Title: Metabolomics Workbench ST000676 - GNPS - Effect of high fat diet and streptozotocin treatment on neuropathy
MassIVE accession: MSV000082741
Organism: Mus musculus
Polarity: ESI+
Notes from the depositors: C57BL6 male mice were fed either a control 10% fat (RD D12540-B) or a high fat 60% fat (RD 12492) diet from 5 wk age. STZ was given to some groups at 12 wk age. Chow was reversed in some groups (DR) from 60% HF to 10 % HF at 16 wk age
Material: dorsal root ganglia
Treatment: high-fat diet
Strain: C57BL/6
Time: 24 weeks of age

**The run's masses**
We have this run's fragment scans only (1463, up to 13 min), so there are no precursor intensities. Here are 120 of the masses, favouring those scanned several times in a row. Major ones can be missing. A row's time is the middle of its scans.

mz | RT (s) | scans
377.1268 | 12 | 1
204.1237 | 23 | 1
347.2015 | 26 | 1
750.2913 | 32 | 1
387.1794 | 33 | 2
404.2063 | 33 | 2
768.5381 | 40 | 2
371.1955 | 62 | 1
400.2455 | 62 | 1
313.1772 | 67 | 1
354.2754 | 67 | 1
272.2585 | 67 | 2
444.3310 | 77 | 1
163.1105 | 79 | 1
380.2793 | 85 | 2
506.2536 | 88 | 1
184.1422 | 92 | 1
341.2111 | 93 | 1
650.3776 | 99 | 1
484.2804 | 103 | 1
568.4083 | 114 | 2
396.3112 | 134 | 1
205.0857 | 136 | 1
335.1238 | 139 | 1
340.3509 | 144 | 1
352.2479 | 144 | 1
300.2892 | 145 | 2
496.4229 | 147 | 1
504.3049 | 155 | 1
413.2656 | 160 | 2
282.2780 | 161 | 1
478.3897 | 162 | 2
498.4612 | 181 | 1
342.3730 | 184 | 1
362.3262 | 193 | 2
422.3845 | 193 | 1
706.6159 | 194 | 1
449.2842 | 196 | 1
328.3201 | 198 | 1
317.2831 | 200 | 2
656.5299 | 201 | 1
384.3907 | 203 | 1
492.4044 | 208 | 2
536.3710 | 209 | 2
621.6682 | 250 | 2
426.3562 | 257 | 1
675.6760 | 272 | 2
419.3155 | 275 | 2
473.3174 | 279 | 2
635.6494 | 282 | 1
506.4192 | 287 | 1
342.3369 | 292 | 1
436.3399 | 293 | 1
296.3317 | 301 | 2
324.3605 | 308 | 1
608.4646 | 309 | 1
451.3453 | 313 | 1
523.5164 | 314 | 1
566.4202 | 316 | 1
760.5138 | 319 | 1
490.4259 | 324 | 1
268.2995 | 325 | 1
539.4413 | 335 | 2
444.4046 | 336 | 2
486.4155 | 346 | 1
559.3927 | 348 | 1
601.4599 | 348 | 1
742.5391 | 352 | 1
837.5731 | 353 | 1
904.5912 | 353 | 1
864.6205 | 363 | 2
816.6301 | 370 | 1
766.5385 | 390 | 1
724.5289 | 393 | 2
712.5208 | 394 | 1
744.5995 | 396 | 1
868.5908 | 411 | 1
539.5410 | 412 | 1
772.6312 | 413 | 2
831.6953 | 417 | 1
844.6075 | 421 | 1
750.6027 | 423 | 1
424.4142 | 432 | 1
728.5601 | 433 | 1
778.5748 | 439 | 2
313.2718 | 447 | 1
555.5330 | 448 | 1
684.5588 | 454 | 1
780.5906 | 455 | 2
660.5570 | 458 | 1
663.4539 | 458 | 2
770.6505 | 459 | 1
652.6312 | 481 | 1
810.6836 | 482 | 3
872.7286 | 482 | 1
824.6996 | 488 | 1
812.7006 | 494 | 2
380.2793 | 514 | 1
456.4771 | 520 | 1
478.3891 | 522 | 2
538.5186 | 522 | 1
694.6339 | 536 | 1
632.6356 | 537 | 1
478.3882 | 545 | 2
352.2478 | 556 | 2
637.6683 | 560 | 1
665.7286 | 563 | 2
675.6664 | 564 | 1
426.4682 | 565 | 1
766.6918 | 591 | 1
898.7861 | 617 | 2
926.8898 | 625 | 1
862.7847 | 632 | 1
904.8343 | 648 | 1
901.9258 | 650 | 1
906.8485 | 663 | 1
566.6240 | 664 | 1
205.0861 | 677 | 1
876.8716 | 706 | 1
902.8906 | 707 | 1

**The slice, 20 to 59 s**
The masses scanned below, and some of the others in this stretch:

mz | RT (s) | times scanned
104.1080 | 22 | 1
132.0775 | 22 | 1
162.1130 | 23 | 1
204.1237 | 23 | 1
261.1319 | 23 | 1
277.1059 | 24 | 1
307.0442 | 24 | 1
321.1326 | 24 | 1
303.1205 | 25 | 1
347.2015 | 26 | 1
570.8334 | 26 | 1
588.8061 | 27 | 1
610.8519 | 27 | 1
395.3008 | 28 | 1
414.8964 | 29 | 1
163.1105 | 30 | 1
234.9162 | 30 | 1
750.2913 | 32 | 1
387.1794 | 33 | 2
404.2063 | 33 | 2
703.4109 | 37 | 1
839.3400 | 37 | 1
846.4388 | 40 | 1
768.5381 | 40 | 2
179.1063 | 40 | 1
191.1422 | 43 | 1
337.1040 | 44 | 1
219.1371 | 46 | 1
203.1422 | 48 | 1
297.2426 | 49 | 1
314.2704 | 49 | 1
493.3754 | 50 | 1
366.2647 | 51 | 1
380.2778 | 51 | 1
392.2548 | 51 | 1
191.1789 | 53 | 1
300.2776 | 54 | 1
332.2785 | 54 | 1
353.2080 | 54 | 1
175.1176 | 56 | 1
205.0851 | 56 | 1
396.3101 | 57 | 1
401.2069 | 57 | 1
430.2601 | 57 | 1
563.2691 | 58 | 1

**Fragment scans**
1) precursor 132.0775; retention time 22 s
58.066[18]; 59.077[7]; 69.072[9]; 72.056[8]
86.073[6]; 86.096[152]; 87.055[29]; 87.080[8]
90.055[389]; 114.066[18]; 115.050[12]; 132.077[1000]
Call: [M+H]+ of C4H9N3O2: Creatine, CN(CC(=O)O)C(=N)N. Class: Carboxylic acids and derivatives.
Annotated peaks: 58.066 C3H8N+ loss of CH2N2O2 | 87.055 C3H7N2O+ loss of CH3NO | 90.055 C3H8NO2+ loss of CH2N2 | 114.066 C4H8N3O+ loss of H2O | 132.077 C4H10N3O2+ (precursor)
Chance of each structure for C4H9N3O2 [M+H]+: Creatine, CN(CC(=O)O)C(=N)N 94% | other 6%

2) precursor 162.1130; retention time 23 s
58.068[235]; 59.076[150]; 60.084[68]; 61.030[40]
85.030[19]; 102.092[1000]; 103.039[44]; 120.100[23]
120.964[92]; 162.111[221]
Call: Ion formula C7H16NO3+; adduct and structure open.
Annotated peaks: 102.092 C5H12NO+ loss of C2H4O2 | 103.039 C4H7O3+ loss of C3H9N | 162.111 C7H16NO3+ (precursor)

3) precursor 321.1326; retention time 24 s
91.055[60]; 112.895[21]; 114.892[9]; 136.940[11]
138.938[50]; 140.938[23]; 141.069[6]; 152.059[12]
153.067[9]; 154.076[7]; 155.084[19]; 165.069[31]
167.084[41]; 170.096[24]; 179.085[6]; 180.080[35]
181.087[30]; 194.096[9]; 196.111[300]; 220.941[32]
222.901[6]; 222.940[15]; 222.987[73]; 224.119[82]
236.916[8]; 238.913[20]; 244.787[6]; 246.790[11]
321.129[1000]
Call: Low-mass fragments fit 170.096 C12H12N+, 91.055 C7H7+. Often a marker: 91.055 (benzyl or tropylium); isomers are possible.

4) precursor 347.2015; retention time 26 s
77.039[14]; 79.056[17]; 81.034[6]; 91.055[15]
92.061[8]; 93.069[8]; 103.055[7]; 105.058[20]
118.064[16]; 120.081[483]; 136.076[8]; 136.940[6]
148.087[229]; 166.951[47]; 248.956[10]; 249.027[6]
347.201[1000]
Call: Ion formula probably C17H27N6S+.
Annotated peaks: 120.081 C8H10N+ | 148.087 C8H10N3+ loss of C9H17N3S | 347.201 C17H27N6S+ (precursor)

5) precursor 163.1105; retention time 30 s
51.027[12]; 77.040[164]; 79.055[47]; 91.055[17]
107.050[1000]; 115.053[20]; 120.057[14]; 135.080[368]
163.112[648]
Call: Ion formula C11H15O+; adduct and structure open.
Annotated peaks: 79.055 C6H7+ loss of C5H8O | 107.050 C7H7O+ loss of C4H8 | 135.080 C9H11O+ loss of C2H4 | 163.112 C11H15O+ (precursor)

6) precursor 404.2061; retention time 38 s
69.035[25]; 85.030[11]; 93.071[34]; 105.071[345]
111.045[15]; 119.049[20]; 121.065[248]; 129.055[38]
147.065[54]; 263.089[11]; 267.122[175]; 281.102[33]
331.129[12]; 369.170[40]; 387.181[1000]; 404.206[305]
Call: Likely formula C22H26O6 ([M+NH4]+, ion C22H30NO6+).
Annotated peaks: 105.071 C8H9+ | 121.065 C8H9O+ | 147.065 C6H11O4+ | 267.122 C14H19O5+ loss of C8H11NO | 369.170 C22H25O5+ loss of H2O + NH3 | 387.181 C22H27O6+ loss of NH3 | 404.206 C22H30NO6+ (precursor)
Chance of each structure for C22H26O6 [M+NH4]+: Cc1ccc(C2OC3COC(c4ccc(C)cc4)OC3C(C(O)CO)O2)cc1 47% | Cc1cccc(C2OC3COC(c4cccc(C)c4)OC3C(C(O)CO)O2)c1 6% | Cc1ccccc1C1OC2COC(c3ccccc3C)OC2C(C(O)CO)O1 5% | Cc1ccc(C2OCC(C3OC(c4ccc(C)cc4)OC3C(O)CO)O2)cc1 4% | other 38%

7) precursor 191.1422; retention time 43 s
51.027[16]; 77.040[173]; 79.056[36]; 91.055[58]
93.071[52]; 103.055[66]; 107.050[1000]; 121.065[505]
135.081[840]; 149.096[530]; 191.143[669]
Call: Ion formula C13H19O+; adduct and structure open.
Annotated peaks: 91.055 C7H7+ loss of C6H12O | 103.055 C8H7+ loss of C5H12O | 107.050 C7H7O+ loss of C6H12 | 121.065 C8H9O+ loss of C5H10 | 135.081 C9H11O+ loss of C4H8 | 149.096 C10H13O+ loss of C3H6 | 191.143 C13H19O+ (precursor)

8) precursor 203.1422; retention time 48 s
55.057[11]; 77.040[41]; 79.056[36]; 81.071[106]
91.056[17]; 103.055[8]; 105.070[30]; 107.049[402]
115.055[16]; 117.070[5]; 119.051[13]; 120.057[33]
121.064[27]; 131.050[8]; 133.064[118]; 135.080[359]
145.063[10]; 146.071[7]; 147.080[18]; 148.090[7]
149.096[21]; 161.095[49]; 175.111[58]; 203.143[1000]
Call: Ion formula C14H19O+; adduct and structure open.
Annotated peaks: 77.040 C6H5+ loss of C8H14O | 105.070 C8H9+ loss of C6H10O | 107.049 C7H7O+ loss of C7H12 | 115.055 C9H7+ loss of C5H12O | 121.064 C8H9O+ loss of C6H10 | 133.064 C9H9O+ loss of C5H10 | 135.080 C9H11O+ loss of C5H8 | 147.080 C10H11O+ loss of C4H8 | 149.096 C10H13O+ loss of C4H6 | 161.095 C11H13O+ loss of C3H6 | 175.111 C12H15O+ loss of C2H4 | 203.143 C14H19O+ (precursor)

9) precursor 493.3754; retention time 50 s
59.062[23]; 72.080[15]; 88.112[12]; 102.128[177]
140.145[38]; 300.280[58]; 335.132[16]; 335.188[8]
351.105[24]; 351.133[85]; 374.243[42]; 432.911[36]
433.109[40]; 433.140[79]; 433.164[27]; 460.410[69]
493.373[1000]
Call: Low-mass fragments fit 102.128 C6H16N+, 88.112 C5H14N+, 72.080 C4H10N+.

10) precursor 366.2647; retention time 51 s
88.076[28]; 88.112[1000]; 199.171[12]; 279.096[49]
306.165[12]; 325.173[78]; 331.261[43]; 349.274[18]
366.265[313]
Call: Ion formula probably C21H36NO4+.
Annotated peaks: 88.112 C5H14N+ | 366.265 C21H36NO4+ (precursor)

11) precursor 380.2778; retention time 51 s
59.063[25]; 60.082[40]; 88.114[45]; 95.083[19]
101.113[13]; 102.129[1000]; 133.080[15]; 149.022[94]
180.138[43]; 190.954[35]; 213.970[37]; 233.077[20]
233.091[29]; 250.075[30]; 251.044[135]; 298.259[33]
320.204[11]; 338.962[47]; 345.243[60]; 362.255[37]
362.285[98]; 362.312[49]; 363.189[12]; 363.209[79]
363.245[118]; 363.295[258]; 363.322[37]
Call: Ion formula probably C20H39NNaO4+. Another ion of the same compound would help confirm this. Much of the strong signal is not assigned to this ion.

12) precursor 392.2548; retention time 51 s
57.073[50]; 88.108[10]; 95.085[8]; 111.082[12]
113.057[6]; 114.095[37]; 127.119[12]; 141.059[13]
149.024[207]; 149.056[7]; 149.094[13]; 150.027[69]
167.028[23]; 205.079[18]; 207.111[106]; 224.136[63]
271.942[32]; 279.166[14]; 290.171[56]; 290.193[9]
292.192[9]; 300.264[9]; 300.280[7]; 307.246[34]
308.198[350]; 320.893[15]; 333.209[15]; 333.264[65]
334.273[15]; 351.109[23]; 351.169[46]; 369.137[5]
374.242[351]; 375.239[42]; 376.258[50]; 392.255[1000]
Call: Likely formula C21H33N3O4 ([M+H]+, ion C21H34N3O4+). A better scan would help confirm this.
Annotated peaks: 149.024 C8H5O3+ | 374.242 C21H32N3O3+ loss of H2O | 392.255 C21H34N3O4+ (precursor)
Chance of each structure for C21H33N3O4 [M+H]+: CC(C)(C)C(=O)Nc1cc(NC(=O)C(C)(C)C)c(O)c(NC(=O)C(C)(C)C)c1 (in silico) 16% | other 84%

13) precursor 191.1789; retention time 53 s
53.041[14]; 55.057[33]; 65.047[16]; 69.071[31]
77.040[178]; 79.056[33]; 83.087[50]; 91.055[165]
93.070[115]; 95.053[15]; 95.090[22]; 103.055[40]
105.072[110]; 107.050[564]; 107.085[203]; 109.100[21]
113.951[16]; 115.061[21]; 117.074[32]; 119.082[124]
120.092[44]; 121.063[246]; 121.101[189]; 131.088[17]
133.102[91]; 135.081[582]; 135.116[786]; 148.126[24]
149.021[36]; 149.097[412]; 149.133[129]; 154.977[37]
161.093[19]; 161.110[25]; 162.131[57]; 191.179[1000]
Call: Ion formula C14H23+; adduct and structure open. A better scan would help confirm this.

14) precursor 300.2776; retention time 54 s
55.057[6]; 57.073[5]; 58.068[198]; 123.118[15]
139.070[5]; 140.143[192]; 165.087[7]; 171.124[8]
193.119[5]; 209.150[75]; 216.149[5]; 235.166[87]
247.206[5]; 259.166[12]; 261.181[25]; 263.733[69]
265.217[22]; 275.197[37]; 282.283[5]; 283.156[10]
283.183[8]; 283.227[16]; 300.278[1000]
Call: Unassigned.

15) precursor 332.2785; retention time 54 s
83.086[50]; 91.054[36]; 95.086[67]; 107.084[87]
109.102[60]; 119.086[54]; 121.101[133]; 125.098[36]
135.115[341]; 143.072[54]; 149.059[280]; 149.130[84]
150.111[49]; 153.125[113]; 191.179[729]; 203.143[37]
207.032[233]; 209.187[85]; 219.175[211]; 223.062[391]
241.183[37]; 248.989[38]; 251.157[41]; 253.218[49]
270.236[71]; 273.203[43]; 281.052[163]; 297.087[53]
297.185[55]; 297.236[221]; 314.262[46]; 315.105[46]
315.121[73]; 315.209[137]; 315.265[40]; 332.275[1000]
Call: Reads as siloxane background ion. A better scan would help confirm this.

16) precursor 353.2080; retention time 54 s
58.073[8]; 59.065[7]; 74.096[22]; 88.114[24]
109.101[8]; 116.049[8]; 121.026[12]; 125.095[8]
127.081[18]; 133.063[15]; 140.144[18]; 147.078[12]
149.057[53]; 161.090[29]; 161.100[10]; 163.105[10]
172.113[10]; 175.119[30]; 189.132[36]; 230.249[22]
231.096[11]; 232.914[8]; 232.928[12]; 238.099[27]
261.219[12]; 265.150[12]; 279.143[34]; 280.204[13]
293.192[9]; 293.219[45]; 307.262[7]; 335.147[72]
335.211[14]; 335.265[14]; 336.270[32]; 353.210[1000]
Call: Low-mass fragments fit 172.113 C12H14N+, 140.144 C9H18N+, 116.049 C8H6N+, 109.101 C8H13+, 74.096 C4H12N+.

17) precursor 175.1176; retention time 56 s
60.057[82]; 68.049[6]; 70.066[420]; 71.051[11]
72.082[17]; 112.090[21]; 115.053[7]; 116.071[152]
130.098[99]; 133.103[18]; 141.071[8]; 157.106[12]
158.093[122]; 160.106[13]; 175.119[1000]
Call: Tentatively Arginine, NC(N)=NCCCC(N)C(=O)O (C6H14N4O2, [M+H]+). Class: Carboxylic acids and derivatives.
Annotated peaks: 70.066 C4H8N+ loss of C2H7N3O2 | 116.071 C5H10NO2+ loss of CH5N3 | 130.098 C5H12N3O+ loss of CH3NO | 158.093 C6H12N3O2+ loss of NH3 | 175.119 C6H15N4O2+ (precursor)
Chance of each structure for C6H14N4O2 [M+H]+: Arginine, NC(N)=NCCCC(N)C(=O)O 51% | other 49%

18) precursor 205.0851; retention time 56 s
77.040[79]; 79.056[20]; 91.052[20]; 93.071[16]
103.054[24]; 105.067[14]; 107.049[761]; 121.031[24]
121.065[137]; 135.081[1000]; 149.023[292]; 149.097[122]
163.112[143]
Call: Ion formula C12H13O3+; adduct and structure open.
Annotated peaks: 107.049 C7H7O+ loss of C5H6O2 | 121.065 C8H9O+ loss of C4H4O2 | 135.081 C9H11O+ loss of C3H2O2 | 149.023 C8H5O3+ loss of C4H8 | 149.097 C10H13O+ loss of C2O2
Chance of each structure for C12H14O4 [M+H-H2O]+: Monobutyl phthalate, CCCCOC(=O)c1ccccc1C(=O)O 7% | Diethyl phthalate, CCOC(=O)c1ccccc1C(=O)OCC 5% | other 88%

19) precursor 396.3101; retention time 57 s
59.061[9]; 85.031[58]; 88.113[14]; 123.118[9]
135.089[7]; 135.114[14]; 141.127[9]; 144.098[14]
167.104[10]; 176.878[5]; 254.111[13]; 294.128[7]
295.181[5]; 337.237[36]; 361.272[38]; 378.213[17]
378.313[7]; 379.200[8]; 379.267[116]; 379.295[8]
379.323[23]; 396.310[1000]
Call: Ion formula probably C23H42NO4+.

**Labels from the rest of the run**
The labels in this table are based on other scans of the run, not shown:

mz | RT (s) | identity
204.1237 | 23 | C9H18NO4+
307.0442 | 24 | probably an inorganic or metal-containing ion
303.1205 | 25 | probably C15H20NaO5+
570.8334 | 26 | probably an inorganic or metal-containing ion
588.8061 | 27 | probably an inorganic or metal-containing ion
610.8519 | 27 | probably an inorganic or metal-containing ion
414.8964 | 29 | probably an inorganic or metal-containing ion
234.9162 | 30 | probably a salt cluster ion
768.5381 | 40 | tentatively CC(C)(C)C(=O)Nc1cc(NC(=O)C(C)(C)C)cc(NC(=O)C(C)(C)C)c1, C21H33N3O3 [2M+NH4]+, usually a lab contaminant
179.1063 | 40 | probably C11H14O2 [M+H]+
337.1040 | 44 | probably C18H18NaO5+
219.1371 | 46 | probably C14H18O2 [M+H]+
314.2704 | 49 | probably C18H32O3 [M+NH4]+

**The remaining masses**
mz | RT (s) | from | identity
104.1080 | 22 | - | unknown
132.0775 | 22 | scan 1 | Creatine, C4H9N3O2 [M+H]+
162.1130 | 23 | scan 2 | C7H16NO3+
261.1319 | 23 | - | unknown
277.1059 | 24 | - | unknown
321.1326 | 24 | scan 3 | unknown
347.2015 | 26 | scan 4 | tentatively C17H27N6S+
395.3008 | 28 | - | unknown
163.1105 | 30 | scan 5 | C11H15O+
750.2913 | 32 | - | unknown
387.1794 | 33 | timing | probably [M+H]+ of the molecule that gives 404.2063 (C22H26O6)
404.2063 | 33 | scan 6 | probably C22H26O6 [M+NH4]+
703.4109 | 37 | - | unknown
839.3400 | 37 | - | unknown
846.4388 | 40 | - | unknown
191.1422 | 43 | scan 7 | C13H19O+
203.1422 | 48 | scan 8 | C14H19O+
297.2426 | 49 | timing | probably [M+H]+ of the molecule that gives 314.2704 (C18H32O3)
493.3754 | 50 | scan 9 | unknown
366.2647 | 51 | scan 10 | tentatively C21H36NO4+
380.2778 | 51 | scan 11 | tentatively C20H39NNaO4+ (the spectrum may be mixed)
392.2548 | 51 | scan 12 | probably C21H33N3O4 [M+H]+
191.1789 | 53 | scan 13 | probably C14H23+
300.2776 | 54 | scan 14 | unknown
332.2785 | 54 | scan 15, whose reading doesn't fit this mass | unknown
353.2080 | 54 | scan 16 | unknown
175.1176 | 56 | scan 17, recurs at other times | tentatively Arginine, C6H14N4O2 [M+H]+ (perhaps background, or a peak's tail)
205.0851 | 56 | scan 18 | C12H13O3+
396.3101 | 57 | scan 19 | tentatively C23H42NO4+
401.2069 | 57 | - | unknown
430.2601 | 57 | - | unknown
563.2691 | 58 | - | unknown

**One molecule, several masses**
- At 33 s, 2 masses probably come from one molecule, C22H26O6: 404.2063 [M+NH4]+ and 387.1794 [M+H]+.
- At 49 s, 2 masses probably come from one molecule, C18H32O3: 314.2704 [M+NH4]+ and 297.2426 [M+H]+.